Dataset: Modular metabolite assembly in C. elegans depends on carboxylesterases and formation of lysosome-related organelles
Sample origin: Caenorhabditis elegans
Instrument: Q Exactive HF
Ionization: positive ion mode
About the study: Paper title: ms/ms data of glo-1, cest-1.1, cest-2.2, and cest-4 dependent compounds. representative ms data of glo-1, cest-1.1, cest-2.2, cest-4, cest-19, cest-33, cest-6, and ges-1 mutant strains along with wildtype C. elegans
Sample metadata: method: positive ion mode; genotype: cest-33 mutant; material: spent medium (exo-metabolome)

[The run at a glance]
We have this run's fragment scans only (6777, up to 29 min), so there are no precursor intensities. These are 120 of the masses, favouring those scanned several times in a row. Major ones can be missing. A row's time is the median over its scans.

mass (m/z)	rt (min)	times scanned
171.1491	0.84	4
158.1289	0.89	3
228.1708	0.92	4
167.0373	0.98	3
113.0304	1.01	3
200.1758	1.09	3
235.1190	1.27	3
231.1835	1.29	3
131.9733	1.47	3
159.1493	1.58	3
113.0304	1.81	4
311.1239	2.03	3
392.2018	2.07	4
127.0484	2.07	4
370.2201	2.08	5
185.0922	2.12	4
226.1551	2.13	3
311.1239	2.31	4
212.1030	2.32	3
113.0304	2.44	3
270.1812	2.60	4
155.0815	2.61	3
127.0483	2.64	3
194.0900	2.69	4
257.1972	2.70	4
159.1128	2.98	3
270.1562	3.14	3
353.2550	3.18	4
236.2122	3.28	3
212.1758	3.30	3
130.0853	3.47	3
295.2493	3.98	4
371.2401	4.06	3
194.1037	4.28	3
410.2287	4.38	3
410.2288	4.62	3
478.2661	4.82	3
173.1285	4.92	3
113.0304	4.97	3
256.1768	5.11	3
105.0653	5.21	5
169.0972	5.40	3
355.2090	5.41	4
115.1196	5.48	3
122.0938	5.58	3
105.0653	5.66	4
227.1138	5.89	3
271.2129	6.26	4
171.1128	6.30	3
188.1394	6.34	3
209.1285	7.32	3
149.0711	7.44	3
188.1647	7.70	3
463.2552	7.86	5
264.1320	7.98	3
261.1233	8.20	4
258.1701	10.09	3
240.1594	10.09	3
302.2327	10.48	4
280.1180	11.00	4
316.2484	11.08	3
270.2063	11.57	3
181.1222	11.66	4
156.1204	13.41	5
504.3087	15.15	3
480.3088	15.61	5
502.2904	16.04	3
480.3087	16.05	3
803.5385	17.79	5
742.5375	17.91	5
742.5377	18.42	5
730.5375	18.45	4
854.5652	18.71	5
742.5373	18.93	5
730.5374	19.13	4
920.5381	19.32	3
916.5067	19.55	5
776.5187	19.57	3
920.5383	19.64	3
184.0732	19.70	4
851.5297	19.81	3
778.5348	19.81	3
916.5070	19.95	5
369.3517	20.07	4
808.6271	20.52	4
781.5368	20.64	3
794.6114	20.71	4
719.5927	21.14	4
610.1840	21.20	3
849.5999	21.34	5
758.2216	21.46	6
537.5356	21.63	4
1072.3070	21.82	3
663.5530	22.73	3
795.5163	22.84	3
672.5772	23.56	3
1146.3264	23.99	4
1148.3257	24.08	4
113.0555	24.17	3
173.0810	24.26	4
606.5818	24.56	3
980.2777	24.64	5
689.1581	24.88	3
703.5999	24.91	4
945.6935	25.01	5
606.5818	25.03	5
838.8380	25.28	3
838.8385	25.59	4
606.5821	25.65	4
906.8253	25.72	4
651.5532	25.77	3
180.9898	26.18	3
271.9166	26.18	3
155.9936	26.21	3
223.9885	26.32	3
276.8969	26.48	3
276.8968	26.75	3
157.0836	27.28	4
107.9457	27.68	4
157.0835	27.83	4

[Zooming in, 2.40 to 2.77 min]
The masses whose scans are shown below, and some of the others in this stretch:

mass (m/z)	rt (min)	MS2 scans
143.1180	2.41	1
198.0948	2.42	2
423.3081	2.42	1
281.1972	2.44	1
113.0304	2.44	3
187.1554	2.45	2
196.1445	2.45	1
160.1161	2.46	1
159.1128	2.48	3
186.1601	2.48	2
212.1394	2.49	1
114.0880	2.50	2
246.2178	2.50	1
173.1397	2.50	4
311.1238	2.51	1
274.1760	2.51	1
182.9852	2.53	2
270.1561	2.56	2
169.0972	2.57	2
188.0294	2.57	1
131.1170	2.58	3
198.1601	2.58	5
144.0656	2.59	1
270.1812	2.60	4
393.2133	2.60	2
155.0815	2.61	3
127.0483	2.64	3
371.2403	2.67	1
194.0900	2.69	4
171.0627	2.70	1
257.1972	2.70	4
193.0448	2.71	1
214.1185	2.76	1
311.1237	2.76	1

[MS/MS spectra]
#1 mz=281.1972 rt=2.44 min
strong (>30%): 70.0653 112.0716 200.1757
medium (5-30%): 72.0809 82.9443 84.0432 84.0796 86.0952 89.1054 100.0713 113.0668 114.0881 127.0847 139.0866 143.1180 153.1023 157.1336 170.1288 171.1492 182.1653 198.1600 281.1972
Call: Best ion formula, uncertain: C14H25N4O2+. Another ion of the same compound would help confirm this. Confidence 0.65.
Peak formulas, by exact mass:
  70.0653 = C4H8N+
  72.0809 = C4H10N+
  84.0432 = C4H6NO+
  84.0796 = C5H10N+
  86.0952 = C5H12N+
  139.0866 = C7H11N2O+
  143.1180 = C7H15N2O+
  153.1023 = C8H13N2O+
  157.1336 = C8H17N2O+
  170.1288 = C8H16N3O+
  171.1492 = C9H19N2O+
  182.1653 = C10H20N3+ (loss of C4H5NO2)
  198.1600 = C10H20N3O+ (loss of C4H5NO)
  200.1757 = C10H22N3O+ (loss of C4H3NO)
  281.1972 = C14H25N4O2+ (precursor)

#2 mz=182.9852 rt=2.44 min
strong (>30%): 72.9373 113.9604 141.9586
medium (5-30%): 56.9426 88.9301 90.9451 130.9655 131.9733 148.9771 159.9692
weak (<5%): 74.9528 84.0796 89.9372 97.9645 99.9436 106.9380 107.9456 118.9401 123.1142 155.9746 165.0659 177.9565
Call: Reads as inorganic or metal-containing ion. Confidence 0.80.

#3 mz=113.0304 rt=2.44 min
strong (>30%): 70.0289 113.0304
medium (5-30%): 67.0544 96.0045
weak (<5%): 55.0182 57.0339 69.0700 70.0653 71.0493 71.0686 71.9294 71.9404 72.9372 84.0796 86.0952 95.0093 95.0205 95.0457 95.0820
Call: Losses from the precursor: NH3 to 96.0045. Small ions: 67.0544 C5H7+.

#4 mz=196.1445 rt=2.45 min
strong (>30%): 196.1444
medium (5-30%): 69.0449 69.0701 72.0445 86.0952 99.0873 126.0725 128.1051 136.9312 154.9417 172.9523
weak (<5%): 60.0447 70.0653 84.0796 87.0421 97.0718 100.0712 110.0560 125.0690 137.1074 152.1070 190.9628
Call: Tentatively N-(5-imidazol-1-ylpentyl)acetamide, CC(=O)NCCCCCn1ccnc1 (C10H17N3O, [M+H]+). Confidence 0.66.
Peak formulas, by exact mass:
  60.0447 = C2H6NO+
  69.0449 = C3H5N2+
  69.0701 = C5H9+
  70.0653 = C4H8N+
  72.0445 = C3H6NO+
  84.0796 = C5H10N+
  86.0952 = C5H12N+
  137.1074 = C8H13N2+ (loss of C2H5NO)
  152.1070 = C9H14NO+ (loss of CH4N2)
  196.1444 = C10H18N3O+ (precursor)
Structure candidates for C10H17N3O [M+H]+, most likely first:
  N-(5-imidazol-1-ylpentyl)acetamide, CC(=O)NCCCCCn1ccnc1: 0.66
  none of these: 0.34

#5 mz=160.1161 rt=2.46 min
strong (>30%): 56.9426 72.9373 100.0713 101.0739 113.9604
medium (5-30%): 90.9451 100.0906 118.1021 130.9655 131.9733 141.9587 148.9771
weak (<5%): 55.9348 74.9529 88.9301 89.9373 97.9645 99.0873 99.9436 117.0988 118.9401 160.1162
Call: Ion formula C7H15N2O2+; adduct and structure open. What was isolated is the M+1 isotope of that ion.

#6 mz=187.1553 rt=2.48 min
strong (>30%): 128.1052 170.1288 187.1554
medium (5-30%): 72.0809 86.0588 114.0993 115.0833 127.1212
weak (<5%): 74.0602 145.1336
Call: C8H19N4O+; most likely C8H18N4O as [M+H]+. No structure assigned. Confidence 0.99. Class: Carboxylic acids and derivatives.
Peak formulas, by exact mass:
  72.0809 = C4H10N+
  86.0588 = C4H8NO+
  145.1336 = C7H17N2O+ (loss of CH2N2)
  170.1288 = C8H16N3O+ (loss of NH3)
  187.1554 = C8H19N4O+ (precursor)
Structure candidates for C8H18N4O [M+H]+, most likely first:
  C3:0 Agmatine, CCC(=O)NCCCCNC(=N)N: 0.38
  CC(=O)CNCCCCNC(=N)N: 0.12
  CCC(=O)NC(=N)NCCCCN (in silico): 0.04
  none of these: 0.46

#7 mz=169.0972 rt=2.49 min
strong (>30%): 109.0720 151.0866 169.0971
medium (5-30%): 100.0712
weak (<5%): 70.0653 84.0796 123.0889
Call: Ion formula C8H13N2O2+; adduct and structure open. Another ion of the same compound would help confirm this.

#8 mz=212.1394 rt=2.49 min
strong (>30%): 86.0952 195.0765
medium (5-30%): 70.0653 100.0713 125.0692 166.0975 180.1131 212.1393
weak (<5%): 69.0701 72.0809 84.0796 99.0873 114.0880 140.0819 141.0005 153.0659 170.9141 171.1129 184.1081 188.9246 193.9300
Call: Ion formula C10H18N3O2+; adduct and structure open. Another ion of the same compound would help confirm this. Confidence 0.96.
Peak formulas, by exact mass:
  70.0653 = C4H8N+
  84.0796 = C5H10N+
  86.0952 = C5H12N+
  153.0659 = C7H9N2O2+ (loss of C3H9N)
  166.0975 = C8H12N3O+ (loss of C2H6O)
  180.1131 = C9H14N3O+ (loss of CH4O)
  212.1393 = C10H18N3O2+ (precursor)

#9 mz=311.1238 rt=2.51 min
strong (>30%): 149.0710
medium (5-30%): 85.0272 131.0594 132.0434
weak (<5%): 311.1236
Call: C14H19N2O6+; most likely C14H18N2O6 as [M+H]+. No structure assigned. Confidence 0.86.
Peak formulas, by exact mass:
  85.0272 = C4H5O2+
  131.0594 = C8H7N2+
  132.0434 = C8H6NO+
  149.0710 = C8H9N2O+
  311.1236 = C14H19N2O6+ (precursor)

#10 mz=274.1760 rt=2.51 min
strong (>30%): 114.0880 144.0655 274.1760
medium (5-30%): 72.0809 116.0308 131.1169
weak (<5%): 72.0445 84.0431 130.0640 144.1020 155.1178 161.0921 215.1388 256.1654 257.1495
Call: C12H24N3O4+; most likely C12H23N3O4 as [M+H]+. No structure assigned. Confidence 0.95. Class: Carboxylic acids and derivatives.
Peak formulas, by exact mass:
  72.0445 = C3H6NO+
  72.0809 = C4H10N+
  84.0431 = C4H6NO+
  131.1169 = C6H15N2O+
  144.0655 = C6H10NO3+
  155.1178 = C8H15N2O+
  215.1388 = C10H19N2O3+ (loss of C2H5NO)
  274.1760 = C12H24N3O4+ (precursor)

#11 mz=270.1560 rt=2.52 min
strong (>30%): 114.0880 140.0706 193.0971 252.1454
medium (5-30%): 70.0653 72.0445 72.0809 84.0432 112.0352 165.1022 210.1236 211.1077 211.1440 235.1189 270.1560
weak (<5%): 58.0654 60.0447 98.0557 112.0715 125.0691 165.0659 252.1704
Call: C11H20N5O3+; most likely C11H19N5O3 as [M+H]+. No structure assigned. Confidence 0.71.
Peak formulas, by exact mass:
  70.0653 = C4H8N+
  72.0445 = C3H6NO+
  72.0809 = C4H10N+
  84.0432 = C4H6NO+
  140.0706 = C7H10NO2+
  165.1022 = C9H13N2O+
  193.0971 = C10H13N2O2+ (loss of CH7N3O)
  210.1236 = C10H16N3O2+ (loss of CH4N2O)
  211.1077 = C10H15N2O3+ (loss of CH5N3)
  235.1189 = C11H15N4O2+ (loss of H2O + NH3)
  252.1454 = C11H18N5O2+ (loss of H2O)
  270.1560 = C11H20N5O3+ (precursor)
Structure candidates for C11H19N5O3 [M+H]+, most likely first:
  N=C(N)NCCCC1NC(=O)C2(O)CCCN2C1=O (in silico): 0.10
  none of these: 0.90

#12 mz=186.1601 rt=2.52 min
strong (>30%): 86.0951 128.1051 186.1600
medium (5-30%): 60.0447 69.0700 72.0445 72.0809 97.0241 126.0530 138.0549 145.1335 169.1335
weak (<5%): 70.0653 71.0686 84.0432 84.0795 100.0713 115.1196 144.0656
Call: C9H20N3O+; most likely C9H19N3O as [M+H]+. No structure assigned.

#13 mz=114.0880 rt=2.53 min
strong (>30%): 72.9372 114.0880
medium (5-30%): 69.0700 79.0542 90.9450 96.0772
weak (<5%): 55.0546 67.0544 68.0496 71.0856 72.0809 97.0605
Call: Losses from the precursor: H2O to 96.0772.

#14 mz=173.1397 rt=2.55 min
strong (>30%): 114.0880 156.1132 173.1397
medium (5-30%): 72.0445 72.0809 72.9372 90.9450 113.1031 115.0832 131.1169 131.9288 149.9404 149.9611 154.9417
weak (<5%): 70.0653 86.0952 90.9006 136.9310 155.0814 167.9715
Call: Best ion formula, uncertain: C7H17N4O+. The call may need more than this one scan. Some main peaks are unassigned, so the spectrum may be mixed.

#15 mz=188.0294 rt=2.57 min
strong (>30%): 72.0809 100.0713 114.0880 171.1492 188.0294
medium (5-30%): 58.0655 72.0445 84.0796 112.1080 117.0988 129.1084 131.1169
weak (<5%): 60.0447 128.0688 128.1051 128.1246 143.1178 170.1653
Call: Not annotated.

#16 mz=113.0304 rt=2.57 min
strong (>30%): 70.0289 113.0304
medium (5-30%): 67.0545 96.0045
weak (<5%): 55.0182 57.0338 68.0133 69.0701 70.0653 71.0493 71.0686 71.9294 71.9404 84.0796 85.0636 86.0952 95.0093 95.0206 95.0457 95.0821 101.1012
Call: Losses from the precursor: NH3 to 96.0045. Small ions: 67.0545 C5H7+.

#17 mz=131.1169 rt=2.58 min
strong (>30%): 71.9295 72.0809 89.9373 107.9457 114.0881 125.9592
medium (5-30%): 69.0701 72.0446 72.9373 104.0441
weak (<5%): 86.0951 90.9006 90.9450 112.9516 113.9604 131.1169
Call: Small ions: 72.0809 C4H10N+, 72.0446 C3H6NO+, 69.0701 C5H9+.

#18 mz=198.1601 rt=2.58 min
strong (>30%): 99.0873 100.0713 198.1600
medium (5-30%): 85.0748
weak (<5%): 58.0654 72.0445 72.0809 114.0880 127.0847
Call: Best ion formula, uncertain: C10H20N3O+. Another ion of the same compound would help confirm this.

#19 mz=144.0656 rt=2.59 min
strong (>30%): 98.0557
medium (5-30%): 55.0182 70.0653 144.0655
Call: Ion formula C6H10NO3+; adduct and structure open. Some main peaks are unassigned, so the spectrum may be mixed.

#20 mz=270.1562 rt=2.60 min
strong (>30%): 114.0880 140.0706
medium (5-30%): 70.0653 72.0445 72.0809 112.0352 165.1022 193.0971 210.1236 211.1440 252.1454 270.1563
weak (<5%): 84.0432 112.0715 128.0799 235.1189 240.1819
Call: C11H20N5O3+; most likely C11H19N5O3 as [M+H]+. No structure assigned. Confidence 0.71.
Peak formulas, by exact mass:
  70.0653 = C4H8N+
  72.0445 = C3H6NO+
  72.0809 = C4H10N+
  140.0706 = C7H10NO2+
  165.1022 = C9H13N2O+
  193.0971 = C10H13N2O2+ (loss of CH7N3O)
  210.1236 = C10H16N3O2+ (loss of CH4N2O)
  235.1189 = C11H15N4O2+ (loss of H2O + NH3)
  252.1454 = C11H18N5O2+ (loss of H2O)
  270.1563 = C11H20N5O3+ (precursor)
Structure candidates for C11H19N5O3 [M+H]+, most likely first:
  N=C(N)NCCCC1NC(=O)C2(O)CCCN2C1=O (in silico): 0.10
  none of these: 0.90

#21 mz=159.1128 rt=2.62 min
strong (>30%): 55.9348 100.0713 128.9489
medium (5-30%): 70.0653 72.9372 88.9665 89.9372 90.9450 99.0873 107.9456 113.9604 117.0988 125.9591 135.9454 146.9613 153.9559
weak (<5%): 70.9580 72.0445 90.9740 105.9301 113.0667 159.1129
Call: C7H15N2O2+; most likely C7H14N2O2 as [M+H]+. No structure assigned. Some main peaks are unassigned, so the spectrum may be mixed.

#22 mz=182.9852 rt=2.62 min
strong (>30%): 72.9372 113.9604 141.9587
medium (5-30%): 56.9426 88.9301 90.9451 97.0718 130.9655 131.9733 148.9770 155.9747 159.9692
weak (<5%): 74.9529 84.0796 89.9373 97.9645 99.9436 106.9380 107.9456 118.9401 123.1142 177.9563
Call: Reads as inorganic or metal-containing ion. Confidence 0.80.

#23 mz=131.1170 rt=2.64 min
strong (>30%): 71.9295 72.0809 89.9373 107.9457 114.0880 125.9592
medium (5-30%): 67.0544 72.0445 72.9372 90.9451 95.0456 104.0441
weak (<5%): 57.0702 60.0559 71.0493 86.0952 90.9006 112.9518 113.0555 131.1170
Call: Small ions: 72.0809 C4H10N+, 72.0445 C3H6NO+.

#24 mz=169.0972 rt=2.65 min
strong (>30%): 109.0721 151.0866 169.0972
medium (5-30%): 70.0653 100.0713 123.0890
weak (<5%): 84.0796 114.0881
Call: Ion formula C8H13N2O2+; adduct and structure open. This scan alone may not settle the call.

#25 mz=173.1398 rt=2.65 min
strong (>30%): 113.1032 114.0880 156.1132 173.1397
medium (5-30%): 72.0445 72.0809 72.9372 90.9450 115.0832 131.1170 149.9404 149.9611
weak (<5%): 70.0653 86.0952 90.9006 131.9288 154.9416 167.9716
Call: Best ion formula, uncertain: C7H17N4O+. The call may need more than this one scan. Some main peaks are unassigned, so the spectrum may be mixed.

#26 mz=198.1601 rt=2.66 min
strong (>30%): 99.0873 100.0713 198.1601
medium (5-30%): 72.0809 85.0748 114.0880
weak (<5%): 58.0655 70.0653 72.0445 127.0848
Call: Best ion formula, uncertain: C10H20N3O+. Another ion of the same compound would help confirm this.

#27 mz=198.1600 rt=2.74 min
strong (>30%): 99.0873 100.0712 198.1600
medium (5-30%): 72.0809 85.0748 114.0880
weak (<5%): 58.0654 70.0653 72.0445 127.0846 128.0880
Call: Ion formula C10H20N3O+; adduct and structure open. Possibly formed in the source.

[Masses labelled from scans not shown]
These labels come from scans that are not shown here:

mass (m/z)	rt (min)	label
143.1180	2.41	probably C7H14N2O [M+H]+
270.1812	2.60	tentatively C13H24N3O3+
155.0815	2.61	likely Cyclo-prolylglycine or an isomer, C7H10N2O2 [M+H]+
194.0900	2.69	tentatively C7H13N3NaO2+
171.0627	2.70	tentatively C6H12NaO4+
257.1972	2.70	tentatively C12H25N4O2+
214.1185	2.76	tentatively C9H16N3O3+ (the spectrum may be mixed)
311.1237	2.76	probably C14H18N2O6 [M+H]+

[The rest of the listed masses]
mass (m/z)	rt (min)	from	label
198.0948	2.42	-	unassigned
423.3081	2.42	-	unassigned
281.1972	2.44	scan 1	tentatively C14H25N4O2+
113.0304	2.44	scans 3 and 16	unassigned
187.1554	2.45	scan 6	probably C8H18N4O [M+H]+
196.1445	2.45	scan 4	tentatively N-(5-imidazol-1-ylpentyl)acetamide, C10H17N3O [M+H]+
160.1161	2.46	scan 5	perhaps an isotope peak of C7H15N2O2+
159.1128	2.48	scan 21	probably C7H14N2O2 [M+H]+ (the spectrum may be mixed)
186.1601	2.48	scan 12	probably C9H19N3O [M+H]+
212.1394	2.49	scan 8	probably C10H18N3O2+
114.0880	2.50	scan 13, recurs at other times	unassigned (perhaps background, or a peak's tail)
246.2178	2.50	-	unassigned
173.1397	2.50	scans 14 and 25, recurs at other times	tentatively C7H17N4O+ (the spectrum may be mixed) (perhaps background, or a peak's tail)
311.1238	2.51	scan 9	probably C14H18N2O6 [M+H]+
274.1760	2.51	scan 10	probably C12H23N3O4 [M+H]+
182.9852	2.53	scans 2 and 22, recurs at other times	probably an inorganic or metal-containing ion (perhaps background, or a peak's tail)
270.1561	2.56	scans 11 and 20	probably C11H19N5O3 [M+H]+
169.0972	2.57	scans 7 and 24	probably C8H13N2O2+
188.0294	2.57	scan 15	unassigned
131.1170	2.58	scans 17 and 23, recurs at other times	unassigned (perhaps background, or a peak's tail)
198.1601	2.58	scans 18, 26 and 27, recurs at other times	tentatively C10H20N3O+ (perhaps background, or a peak's tail)
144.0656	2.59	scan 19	probably C6H10NO3+ (the spectrum may be mixed)
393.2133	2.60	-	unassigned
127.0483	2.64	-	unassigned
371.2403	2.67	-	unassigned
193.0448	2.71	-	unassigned